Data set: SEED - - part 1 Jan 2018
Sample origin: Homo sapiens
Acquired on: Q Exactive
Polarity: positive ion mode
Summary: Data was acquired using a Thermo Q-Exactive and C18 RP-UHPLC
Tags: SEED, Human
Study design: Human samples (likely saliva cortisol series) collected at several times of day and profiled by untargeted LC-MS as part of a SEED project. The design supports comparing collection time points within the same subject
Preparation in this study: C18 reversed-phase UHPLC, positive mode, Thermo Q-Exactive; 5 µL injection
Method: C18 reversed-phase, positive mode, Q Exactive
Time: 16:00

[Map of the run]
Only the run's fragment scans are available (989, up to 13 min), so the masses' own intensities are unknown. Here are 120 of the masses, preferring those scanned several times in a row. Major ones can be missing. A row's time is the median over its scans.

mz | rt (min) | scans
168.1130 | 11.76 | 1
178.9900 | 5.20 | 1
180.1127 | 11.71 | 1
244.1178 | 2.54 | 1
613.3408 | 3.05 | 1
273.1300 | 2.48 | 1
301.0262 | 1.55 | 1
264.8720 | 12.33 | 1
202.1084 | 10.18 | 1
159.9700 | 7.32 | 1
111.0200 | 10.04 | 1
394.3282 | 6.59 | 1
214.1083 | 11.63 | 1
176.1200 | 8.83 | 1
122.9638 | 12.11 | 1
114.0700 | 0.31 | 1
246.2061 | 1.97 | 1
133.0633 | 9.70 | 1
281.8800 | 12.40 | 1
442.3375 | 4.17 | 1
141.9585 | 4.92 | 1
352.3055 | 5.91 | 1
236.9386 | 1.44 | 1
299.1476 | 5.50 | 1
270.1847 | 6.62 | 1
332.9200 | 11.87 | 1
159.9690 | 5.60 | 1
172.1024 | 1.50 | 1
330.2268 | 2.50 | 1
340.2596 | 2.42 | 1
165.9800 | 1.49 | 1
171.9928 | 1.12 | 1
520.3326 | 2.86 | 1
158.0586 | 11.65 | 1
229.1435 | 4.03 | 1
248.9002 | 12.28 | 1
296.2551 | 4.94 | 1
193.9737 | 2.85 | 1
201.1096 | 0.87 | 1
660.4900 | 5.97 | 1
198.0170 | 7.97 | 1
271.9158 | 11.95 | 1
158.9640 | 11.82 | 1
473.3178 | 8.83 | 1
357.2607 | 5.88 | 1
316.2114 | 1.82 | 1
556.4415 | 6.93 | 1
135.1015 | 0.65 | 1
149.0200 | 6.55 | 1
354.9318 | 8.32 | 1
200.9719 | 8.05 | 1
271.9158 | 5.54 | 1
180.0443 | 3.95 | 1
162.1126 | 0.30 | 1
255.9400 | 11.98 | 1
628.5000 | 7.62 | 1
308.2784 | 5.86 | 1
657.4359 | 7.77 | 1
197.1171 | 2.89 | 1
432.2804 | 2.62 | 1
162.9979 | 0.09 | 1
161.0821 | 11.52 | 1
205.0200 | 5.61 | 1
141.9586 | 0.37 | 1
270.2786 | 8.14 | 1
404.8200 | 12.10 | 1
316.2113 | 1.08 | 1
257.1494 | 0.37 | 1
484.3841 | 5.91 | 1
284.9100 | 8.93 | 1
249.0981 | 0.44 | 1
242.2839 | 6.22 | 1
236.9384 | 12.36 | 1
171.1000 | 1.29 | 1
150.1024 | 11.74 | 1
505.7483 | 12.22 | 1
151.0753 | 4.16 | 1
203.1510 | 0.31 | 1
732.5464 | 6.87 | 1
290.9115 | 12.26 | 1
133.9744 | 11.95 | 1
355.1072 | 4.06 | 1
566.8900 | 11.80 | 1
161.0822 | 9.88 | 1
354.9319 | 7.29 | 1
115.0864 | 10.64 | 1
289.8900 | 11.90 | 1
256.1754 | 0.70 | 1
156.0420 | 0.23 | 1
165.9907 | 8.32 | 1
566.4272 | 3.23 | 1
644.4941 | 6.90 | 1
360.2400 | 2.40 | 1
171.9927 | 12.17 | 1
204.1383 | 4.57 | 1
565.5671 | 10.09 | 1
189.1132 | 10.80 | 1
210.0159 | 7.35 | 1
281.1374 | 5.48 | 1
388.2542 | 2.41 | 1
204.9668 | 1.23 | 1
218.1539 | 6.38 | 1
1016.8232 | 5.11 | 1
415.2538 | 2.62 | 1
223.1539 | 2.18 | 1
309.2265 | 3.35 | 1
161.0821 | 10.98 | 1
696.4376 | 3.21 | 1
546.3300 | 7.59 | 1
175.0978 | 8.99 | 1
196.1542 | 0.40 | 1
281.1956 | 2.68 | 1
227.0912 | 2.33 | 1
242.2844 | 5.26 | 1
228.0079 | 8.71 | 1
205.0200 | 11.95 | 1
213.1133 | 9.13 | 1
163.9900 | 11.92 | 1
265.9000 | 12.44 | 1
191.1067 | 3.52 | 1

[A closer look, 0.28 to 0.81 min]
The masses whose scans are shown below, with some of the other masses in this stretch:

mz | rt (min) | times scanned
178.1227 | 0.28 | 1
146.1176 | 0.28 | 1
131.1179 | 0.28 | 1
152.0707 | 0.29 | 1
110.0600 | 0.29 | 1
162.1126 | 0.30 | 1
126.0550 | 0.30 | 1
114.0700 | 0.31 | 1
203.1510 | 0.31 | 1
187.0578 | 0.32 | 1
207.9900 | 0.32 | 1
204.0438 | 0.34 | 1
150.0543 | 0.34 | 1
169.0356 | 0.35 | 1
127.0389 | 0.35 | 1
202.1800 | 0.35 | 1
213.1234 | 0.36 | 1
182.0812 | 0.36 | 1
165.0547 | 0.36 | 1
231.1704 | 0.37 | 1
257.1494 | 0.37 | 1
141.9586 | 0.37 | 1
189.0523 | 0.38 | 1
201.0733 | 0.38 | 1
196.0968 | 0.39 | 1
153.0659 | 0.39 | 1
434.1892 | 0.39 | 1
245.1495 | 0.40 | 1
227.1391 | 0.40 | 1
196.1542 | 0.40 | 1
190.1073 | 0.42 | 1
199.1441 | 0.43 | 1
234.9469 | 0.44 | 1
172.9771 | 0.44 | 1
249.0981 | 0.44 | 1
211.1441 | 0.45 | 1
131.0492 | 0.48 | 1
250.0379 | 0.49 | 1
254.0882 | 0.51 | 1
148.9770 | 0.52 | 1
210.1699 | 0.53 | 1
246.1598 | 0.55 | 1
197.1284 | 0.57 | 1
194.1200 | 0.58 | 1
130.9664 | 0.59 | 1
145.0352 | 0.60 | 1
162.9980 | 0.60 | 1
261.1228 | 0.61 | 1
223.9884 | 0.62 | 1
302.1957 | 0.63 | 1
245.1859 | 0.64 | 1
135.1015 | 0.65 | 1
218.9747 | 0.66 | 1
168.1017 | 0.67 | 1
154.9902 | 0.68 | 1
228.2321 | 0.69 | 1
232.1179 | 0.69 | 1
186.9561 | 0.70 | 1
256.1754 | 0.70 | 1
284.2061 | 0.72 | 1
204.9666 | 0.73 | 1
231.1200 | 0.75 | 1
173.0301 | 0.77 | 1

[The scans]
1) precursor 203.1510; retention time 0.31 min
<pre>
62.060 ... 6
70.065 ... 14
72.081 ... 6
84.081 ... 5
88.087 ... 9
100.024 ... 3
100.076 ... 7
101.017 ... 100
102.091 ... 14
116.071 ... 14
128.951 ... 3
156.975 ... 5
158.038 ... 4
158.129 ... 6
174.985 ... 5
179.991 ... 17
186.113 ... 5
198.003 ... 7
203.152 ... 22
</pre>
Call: Ion formula C8H19N4O2+; adduct and structure open. This scan alone may not settle the call. Much of the strong signal is not assigned to this ion.

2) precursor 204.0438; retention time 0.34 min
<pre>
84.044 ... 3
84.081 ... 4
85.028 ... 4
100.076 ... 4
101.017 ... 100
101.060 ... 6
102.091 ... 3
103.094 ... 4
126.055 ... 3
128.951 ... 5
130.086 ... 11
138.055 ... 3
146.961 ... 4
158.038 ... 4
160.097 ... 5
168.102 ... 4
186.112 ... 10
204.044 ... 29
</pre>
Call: Formula candidates: C6H10N3O3S+, score 0.81. If right, neutral C6H9N3O3S, [M+H]+. If C6H10N3O3S+: fragment formulas: 158.038 C5H8N3OS+, 101.060 C5H9O2+, 101.017 C3H5N2S+, 100.076 C5H10NO+, 84.081 C5H10N+. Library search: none.

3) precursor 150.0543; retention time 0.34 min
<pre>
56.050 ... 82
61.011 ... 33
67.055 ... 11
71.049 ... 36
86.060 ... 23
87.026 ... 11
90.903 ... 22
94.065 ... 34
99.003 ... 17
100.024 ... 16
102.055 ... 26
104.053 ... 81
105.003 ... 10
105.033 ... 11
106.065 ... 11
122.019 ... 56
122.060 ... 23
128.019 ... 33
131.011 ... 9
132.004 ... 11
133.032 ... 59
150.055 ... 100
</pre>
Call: Best ion formula, uncertain: C8H8NO2+.

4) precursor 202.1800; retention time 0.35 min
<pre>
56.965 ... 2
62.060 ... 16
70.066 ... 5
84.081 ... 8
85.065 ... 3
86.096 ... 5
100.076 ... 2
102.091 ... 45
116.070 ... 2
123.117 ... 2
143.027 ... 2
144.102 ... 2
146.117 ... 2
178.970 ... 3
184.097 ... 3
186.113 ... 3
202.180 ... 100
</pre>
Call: Level 3: C11H23NO2 | [M+H]+ | 4-Hydroxy-1-(2-hydroxyethyl)-2,2,6,6-tetramethylpiperidine or isomer | CC1(C)CC(O)CC(C)(C)N1CCO.
Peak assignments: 62.060: C2H8NO+ | 84.081: C5H10N+ | 85.065: C5H9O+ | 102.091: C5H12NO+ | 123.117: C9H15+ | 146.117: C7H16NO2+ (loss of C4H8) | 202.180: C11H24NO2+ (precursor)

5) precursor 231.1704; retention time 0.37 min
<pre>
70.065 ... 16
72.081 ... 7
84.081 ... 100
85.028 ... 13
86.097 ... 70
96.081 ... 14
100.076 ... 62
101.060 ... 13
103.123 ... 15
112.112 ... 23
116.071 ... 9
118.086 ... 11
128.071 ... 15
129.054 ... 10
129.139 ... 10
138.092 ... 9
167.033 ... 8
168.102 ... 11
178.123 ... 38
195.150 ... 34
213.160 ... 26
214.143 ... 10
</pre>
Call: C11H23N2O3+; most likely C11H22N2O3 as [M+H]+. No structure assigned. Estimated probability 0.95.
Peak assignments: 70.065: C4H8N+ | 72.081: C4H10N+ | 84.081: C5H10N+ | 85.028: C4H5O2+ | 86.097: C5H12N+ | 96.081: C6H10N+ | 100.076: C5H10NO+ | 101.060: C5H9O2+ | 103.123: C5H15N2+ | 112.112: C7H14N+ | 116.071: C5H10NO2+ | 118.086: C5H12NO2+ | 128.071: C6H10NO2+ | 129.054: C6H9O3+ | 129.139: C7H17N2+ | 138.092: C8H12NO+ | 168.102: C9H14NO2+ | 178.123: C11H16NO+ (loss of 2 H2O + NH3) | 195.150: C11H19N2O+ (loss of 2 H2O) | 213.160: C11H21N2O2+ (loss of H2O) | 214.143: C11H20NO3+ (loss of NH3)

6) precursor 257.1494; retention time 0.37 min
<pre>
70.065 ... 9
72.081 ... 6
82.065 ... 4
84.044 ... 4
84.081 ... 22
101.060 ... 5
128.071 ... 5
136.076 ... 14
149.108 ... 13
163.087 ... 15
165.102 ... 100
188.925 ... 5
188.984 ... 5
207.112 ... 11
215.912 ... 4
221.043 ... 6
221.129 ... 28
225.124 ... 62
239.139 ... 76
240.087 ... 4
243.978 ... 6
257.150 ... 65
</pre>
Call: C12H21N2O4+; most likely C12H20N2O4 as [M+H]+. No structure assigned. Estimated probability 0.84.
Peak assignments: 70.065: C4H8N+ | 72.081: C4H10N+ | 82.065: C5H8N+ | 84.044: C4H6NO+ | 84.081: C5H10N+ | 101.060: C5H9O2+ | 128.071: C6H10NO2+ | 136.076: C8H10NO+ | 149.108: C9H13N2+ | 163.087: C9H11N2O+ | 165.102: C9H13N2O+ (loss of C3H8O3) | 207.112: C11H15N2O2+ | 221.129: C12H17N2O2+ (loss of 2 H2O) | 225.124: C11H17N2O3+ (loss of CH4O) | 239.139: C12H19N2O3+ (loss of H2O) | 257.150: C12H21N2O4+ (precursor)

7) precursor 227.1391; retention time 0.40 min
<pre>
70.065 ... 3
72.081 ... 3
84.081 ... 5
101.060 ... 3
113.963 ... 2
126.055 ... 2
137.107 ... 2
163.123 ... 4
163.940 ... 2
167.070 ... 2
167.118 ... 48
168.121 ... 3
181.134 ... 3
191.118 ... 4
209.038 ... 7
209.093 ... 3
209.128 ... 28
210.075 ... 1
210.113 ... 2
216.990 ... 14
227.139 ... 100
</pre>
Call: Ion formula C11H19N2O3+; adduct and structure open. Estimated probability 0.99.
Peak assignments: 70.065: C4H8N+ | 72.081: C4H10N+ | 84.081: C5H10N+ | 101.060: C5H9O2+ | 163.123: C10H15N2+ (loss of CH2O2 + H2O) | 167.070: C9H11O3+ (loss of C2H8N2) | 167.118: C9H15N2O+ (loss of C2H4O2) | 181.134: C10H17N2O+ (loss of CH2O2) | 191.118: C11H15N2O+ (loss of 2 H2O) | 209.128: C11H17N2O2+ (loss of H2O) | 227.139: C11H19N2O3+ (precursor)

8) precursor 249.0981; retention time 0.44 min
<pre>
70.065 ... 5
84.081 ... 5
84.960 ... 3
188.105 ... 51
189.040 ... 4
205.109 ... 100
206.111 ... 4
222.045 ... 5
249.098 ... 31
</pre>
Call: Formula C11H12N4O3 ([M+H]+), rings plus double bonds: 8. No structure assigned.
Peak assignments: 70.065: C4H8N+ | 84.081: C5H10N+ | 188.105: C10H12N4+• | 189.040: C8H5N4O2+ (loss of C3H8O) | 205.109: C10H13N4O+ (loss of CO2) | 249.098: C11H13N4O3+ (precursor)

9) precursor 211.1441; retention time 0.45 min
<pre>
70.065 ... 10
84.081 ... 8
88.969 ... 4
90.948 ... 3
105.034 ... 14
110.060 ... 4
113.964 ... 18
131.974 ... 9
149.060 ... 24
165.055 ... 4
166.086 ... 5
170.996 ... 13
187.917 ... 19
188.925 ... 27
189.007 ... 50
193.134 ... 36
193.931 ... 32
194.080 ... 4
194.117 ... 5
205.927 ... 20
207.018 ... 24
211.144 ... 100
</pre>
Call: C11H19N2O2+; most likely C11H15NO2 as [M+NH4]+. No structure assigned. Much of the strong signal is not assigned to this ion.

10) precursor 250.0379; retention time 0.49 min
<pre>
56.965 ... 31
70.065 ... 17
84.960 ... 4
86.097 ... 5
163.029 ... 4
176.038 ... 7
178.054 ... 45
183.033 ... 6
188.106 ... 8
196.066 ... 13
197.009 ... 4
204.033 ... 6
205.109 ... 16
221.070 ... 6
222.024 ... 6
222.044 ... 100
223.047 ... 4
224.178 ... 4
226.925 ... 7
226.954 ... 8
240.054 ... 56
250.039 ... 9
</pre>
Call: Probably not a sample metabolite as such: calcium adduct ion, CaC10H12NO4+. Estimated probability 0.94.

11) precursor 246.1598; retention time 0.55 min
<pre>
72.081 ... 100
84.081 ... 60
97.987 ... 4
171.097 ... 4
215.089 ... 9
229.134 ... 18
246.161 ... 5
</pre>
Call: C14H20N3O+; most likely C14H19N3O as [M+H]+. No structure assigned. Estimated probability 0.93.
Peak assignments: 72.081: C4H10N+ | 84.081: C5H10N+ | 229.134: C14H17N2O+ (loss of NH3) | 246.161: C14H20N3O+ (precursor)

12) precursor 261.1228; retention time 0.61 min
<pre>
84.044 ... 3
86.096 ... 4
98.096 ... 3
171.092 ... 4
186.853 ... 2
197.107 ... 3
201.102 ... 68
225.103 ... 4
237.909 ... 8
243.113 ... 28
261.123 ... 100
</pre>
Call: C14H17N2O3+; most likely C14H16N2O3 as [M+H]+. No structure assigned. Estimated probability 0.76.
Peak assignments: 84.044: C4H6NO+ | 86.096: C5H12N+ | 98.096: C6H12N+ | 171.092: C11H11N2+ (loss of C3H6O3) | 197.107: C13H13N2+ (loss of CH2O2 + H2O) | 201.102: C12H13N2O+ (loss of C2H4O2) | 225.103: C14H13N2O+ (loss of 2 H2O) | 243.113: C14H15N2O2+ (loss of H2O) | 261.123: C14H17N2O3+ (precursor)

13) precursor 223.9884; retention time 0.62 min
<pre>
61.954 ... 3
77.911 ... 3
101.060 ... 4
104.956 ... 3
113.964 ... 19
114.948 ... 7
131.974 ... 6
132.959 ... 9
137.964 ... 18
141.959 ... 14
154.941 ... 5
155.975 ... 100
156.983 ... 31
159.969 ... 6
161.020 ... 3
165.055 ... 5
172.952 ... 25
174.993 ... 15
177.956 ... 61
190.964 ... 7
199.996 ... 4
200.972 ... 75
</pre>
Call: Reads as inorganic or metal-containing ion. Estimated probability 0.80.

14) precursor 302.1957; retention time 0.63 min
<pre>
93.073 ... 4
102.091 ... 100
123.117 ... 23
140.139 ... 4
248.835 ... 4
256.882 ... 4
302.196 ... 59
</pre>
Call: Tentatively CC1(C)CC(OC(=O)CCC(=O)O)CC(C)(C)N1CCO (C15H27NO5, [M+H]+). This scan alone may not settle the call. Estimated probability 0.57.
Candidates for C15H27NO5 [M+H]+, with the chance of each: CC1(C)CC(OC(=O)CCC(=O)O)CC(C)(C)N1CCO (0.57) | CC1(C)CC(O)CC(C)(C)N1CCOC(=O)CCC(=O)O (0.04) | CCON1C(C)(C)CC(OC(=O)CCC(=O)O)CC1(C)C (0.03) | CC(O)N1C(C)(C)CC(OC(=O)CCC(=O)O)CC1(C)C (0.03) | not listed (0.33)
Peak assignments: 102.091: C5H12NO+ | 123.117: C9H15+ | 302.196: C15H28NO5+ (precursor)

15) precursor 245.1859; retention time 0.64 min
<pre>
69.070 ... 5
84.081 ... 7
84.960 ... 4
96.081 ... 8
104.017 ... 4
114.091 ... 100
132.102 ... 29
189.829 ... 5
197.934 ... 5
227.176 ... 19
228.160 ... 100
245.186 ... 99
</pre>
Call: [M+H]+ of C12H24N2O3, probably N-(6-aminohexanoyl)-6-aminohexanoic acid, NCCCCCC(=O)NCCCCCC(=O)O. Estimated probability 0.74. Class: Fatty Acyls.
Candidates for C12H24N2O3 [M+H]+, with the chance of each: N-(6-aminohexanoyl)-6-aminohexanoic acid, NCCCCCC(=O)NCCCCCC(=O)O (0.74) | not listed (0.26)
Peak assignments: 69.070: C5H9+ | 84.081: C5H10N+ | 96.081: C6H10N+ | 114.091: C6H12NO+ (piece *C(=O)CCCCCN) | 132.102: C6H14NO2+ (piece *NCCCCCC(=O)O) | 227.176: C12H23N2O2+ (loss of H2O) | 228.160: C12H22NO3+ (loss of NH3) | 245.186: C12H25N2O3+ (precursor)

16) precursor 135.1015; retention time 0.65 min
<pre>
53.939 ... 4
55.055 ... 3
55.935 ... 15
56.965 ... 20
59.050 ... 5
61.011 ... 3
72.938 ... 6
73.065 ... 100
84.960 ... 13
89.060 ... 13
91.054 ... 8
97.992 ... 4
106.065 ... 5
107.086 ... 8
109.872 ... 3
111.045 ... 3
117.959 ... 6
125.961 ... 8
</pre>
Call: C6H15O3+; most likely C6H14O3 as [M+H]+. No structure assigned. This scan alone may not settle the call. Estimated probability 0.71.
Candidates for C6H14O3 [M+H]+, with the chance of each: 2-(2-Ethoxyethoxy)ethanol, CCOCCOCCO (0.27) | not listed (0.73)
Peak assignments: 59.050: C3H7O+ (loss of C3H8O2) | 73.065: C4H9O+ (loss of C2H6O2) | 89.060: C4H9O2+ (loss of C2H6O)

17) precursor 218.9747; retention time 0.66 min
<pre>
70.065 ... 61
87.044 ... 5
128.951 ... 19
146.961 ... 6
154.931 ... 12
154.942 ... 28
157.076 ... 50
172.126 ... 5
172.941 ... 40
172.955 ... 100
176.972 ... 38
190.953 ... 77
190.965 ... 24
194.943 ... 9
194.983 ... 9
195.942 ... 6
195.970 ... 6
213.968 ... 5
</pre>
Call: Reads as inorganic or metal-containing ion. Estimated probability 0.80.

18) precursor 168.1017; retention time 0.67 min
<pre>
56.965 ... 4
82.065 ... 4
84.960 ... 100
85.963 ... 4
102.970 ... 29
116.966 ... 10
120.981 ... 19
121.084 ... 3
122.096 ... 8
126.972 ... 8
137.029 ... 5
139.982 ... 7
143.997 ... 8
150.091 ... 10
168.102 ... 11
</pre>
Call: Best ion formula, uncertain: C9H14NO2+. This ion alone may not settle the call. Much of the strong signal is not assigned to this ion.

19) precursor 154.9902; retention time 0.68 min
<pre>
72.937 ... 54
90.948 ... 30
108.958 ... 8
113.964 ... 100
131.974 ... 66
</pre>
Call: Reads as inorganic or metal-containing ion. Estimated probability 0.80.

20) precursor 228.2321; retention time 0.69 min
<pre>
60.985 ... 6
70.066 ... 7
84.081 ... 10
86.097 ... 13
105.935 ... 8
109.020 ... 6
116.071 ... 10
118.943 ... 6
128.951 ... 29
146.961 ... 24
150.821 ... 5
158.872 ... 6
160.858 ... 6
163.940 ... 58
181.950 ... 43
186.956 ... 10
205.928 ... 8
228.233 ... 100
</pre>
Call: C14H30NO+; most likely C14H30NO as [M]+. No structure assigned. Much of the strong signal is not assigned to this ion.

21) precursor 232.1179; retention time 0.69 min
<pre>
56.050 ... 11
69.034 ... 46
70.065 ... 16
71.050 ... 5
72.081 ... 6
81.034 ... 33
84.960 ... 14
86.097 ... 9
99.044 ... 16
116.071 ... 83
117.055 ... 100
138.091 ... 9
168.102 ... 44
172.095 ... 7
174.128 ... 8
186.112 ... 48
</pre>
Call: C10H18NO5+; most likely C10H17NO5 as [M+H]+. No structure assigned. Estimated probability 0.73. Class: Carboxylic acids and derivatives.
Peak assignments: 56.050: C3H6N+ | 69.034: C4H5O+ | 70.065: C4H8N+ | 71.050: C4H7O+ | 72.081: C4H10N+ | 81.034: C5H5O+ | 86.097: C5H12N+ | 99.044: C5H7O2+ | 116.071: C5H10NO2+ | 117.055: C5H9O3+ | 138.091: C8H12NO+ (loss of C2H6O4) | 168.102: C9H14NO2+ (loss of CH2O2 + H2O) | 186.112: C9H16NO3+ (loss of CH2O2)

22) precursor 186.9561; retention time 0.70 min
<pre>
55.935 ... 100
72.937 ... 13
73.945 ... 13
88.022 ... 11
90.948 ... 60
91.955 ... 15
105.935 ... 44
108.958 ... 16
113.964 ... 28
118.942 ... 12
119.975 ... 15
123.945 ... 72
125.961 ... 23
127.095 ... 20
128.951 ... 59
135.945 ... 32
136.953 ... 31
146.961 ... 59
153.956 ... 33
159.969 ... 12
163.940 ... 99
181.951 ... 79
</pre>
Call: Reads as inorganic or metal-containing ion. Estimated probability 0.80.

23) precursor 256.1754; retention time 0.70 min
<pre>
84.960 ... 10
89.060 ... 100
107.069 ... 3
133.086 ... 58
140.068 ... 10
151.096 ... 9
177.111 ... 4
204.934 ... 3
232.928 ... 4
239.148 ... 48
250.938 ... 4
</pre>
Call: Likely pentaethylene glycol, OCCOCCOCCOCCOCCO or a close isomer (C10H22O6, [M+NH4]+). Estimated probability 0.73. Class: Organooxygen compounds.
Candidates for C10H22O6 [M+NH4]+, with the chance of each: pentaethylene glycol, OCCOCCOCCOCCOCCO (0.45) | not listed (0.55)
Peak assignments: 89.060: C4H9O2+ | 133.086: C6H13O3+ | 151.096: C6H15O4+ | 177.111: C8H17O4+ | 239.148: C10H23O6+ (loss of NH3)

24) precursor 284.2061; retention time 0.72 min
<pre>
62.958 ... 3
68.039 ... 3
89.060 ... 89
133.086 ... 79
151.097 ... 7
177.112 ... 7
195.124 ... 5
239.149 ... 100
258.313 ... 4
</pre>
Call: Tentatively 3,6,9,12,15-Pentaoxaheptadecan-1-ol, CCOCCOCCOCCOCCOCCO (C12H26O6, [M+NH4]+). Estimated probability 0.55. Class: Organooxygen compounds.
Candidates for C12H26O6 [M+NH4]+, with the chance of each: 3,6,9,12,15-Pentaoxaheptadecan-1-ol, CCOCCOCCOCCOCCOCCO (0.55) | not listed (0.45)
Peak assignments: 89.060: C4H9O2+ | 133.086: C6H13O3+ | 151.097: C6H15O4+ | 195.124: C8H19O5+ (loss of C4H11NO) | 239.149: C10H23O6+ (loss of C2H7N)

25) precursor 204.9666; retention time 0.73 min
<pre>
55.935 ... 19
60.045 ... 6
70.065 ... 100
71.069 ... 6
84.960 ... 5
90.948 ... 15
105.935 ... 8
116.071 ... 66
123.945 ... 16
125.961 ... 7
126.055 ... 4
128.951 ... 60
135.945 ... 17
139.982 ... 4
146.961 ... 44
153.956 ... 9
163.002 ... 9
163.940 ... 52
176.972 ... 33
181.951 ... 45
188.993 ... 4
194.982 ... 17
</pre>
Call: Reads as inorganic or metal-containing ion. Estimated probability 0.80.

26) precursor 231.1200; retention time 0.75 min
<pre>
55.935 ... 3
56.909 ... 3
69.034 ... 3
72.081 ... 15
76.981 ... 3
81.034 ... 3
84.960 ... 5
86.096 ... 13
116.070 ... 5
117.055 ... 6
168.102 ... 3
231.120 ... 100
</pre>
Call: Formula: undetermined. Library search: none.

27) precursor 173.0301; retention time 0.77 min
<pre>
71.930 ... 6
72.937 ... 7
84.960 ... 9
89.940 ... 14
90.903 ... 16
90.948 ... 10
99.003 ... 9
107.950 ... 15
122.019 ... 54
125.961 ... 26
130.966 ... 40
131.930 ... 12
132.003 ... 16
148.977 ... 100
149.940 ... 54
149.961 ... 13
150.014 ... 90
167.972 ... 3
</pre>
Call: Reads as inorganic or metal-containing ion. Estimated probability 0.80.

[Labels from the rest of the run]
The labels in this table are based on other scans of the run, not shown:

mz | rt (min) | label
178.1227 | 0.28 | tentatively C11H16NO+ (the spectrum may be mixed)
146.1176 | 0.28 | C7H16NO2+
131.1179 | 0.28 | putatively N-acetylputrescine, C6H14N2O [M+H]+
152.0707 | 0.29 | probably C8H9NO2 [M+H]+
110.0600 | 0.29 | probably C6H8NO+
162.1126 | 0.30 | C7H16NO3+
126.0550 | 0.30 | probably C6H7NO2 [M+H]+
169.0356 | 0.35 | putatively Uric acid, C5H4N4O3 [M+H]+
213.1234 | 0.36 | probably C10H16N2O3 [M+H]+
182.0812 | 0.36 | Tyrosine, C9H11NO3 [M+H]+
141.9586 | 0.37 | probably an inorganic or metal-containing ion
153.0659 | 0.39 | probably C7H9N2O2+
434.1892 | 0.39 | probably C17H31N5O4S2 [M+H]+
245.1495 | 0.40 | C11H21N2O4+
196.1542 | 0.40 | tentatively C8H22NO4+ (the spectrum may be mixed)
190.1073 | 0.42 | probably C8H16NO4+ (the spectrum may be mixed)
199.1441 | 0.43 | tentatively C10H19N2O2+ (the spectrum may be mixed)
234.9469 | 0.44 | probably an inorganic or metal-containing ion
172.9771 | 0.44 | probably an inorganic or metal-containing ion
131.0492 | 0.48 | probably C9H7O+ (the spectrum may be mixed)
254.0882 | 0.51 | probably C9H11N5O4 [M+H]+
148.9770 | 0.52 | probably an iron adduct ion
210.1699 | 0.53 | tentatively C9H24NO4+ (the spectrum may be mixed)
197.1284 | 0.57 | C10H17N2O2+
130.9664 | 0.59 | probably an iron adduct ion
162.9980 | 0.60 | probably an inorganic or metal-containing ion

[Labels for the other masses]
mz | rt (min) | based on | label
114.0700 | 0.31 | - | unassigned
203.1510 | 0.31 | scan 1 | probably C8H19N4O2+ (the spectrum may be mixed)
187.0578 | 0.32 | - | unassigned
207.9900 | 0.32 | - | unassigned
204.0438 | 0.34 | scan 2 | unassigned
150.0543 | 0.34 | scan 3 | tentatively C8H8NO2+
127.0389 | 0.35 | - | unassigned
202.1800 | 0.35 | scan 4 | tentatively 4-Hydroxy-1-(2-hydroxyethyl)-2,2,6,6-tetramethylpiperidine or an isomer, C11H23NO2 [M+H]+, usually a lab contaminant
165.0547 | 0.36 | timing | probably [M+H-NH3]+ of the molecule that gives 182.0812 (Tyrosine)
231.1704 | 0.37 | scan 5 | probably C11H22N2O3 [M+H]+
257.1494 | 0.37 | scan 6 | probably C12H20N2O4 [M+H]+
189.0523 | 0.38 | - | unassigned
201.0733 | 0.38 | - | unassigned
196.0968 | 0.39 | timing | probably [M+H-NH3]+ of the molecule that gives 213.1234 (C10H16N2O3)
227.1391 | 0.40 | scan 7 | C11H19N2O3+
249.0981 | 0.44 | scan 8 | probably C11H12N4O3 [M+H]+
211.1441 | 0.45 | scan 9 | probably C11H15NO2 [M+NH4]+ (the spectrum may be mixed)
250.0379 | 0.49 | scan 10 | probably a calcium adduct ion
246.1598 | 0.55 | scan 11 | probably C14H19N3O [M+H]+
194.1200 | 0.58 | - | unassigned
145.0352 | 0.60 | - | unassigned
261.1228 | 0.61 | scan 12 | probably C14H16N2O3 [M+H]+
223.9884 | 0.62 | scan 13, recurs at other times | probably an inorganic or metal-containing ion (perhaps background, or a peak's tail)
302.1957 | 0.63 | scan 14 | tentatively CC1(C)CC(OC(=O)CCC(=O)O)CC(C)(C)N1CCO, C15H27NO5 [M+H]+, usually a lab contaminant
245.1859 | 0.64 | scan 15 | likely N-(6-aminohexanoyl)-6-aminohexanoic acid, C12H24N2O3 [M+H]+, usually a lab contaminant
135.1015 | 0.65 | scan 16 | probably C6H14O3 [M+H]+
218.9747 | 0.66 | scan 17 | probably an inorganic or metal-containing ion
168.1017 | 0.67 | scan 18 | tentatively C9H14NO2+ (the spectrum may be mixed)
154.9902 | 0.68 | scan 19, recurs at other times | probably an inorganic or metal-containing ion (perhaps background, or a peak's tail)
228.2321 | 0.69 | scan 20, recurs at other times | probably C14H30NO [M]+ (the spectrum may be mixed) (perhaps background, or a peak's tail)
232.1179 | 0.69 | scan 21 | probably C10H17NO5 [M+H]+
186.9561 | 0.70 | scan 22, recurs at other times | probably an inorganic or metal-containing ion (perhaps background, or a peak's tail)
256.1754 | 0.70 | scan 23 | likely pentaethylene glycol or an isomer, C10H22O6 [M+NH4]+, usually a lab contaminant
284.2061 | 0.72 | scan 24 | tentatively 3,6,9,12,15-Pentaoxaheptadecan-1-ol, C12H26O6 [M+NH4]+, usually a lab contaminant
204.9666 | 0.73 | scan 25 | probably an inorganic or metal-containing ion
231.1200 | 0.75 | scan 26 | unassigned
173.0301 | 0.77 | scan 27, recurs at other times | probably an inorganic or metal-containing ion (perhaps background, or a peak's tail)

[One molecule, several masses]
- At 0.36 min, 2 masses probably come from one molecule, C10H16N2O3: 213.1234 [M+H]+ and 196.0968 [M+H-NH3]+.
- At 0.36 min, 2 masses probably come from one molecule, Tyrosine (C9H11NO3): 182.0812 [M+H]+ and 165.0547 [M+H-NH3]+.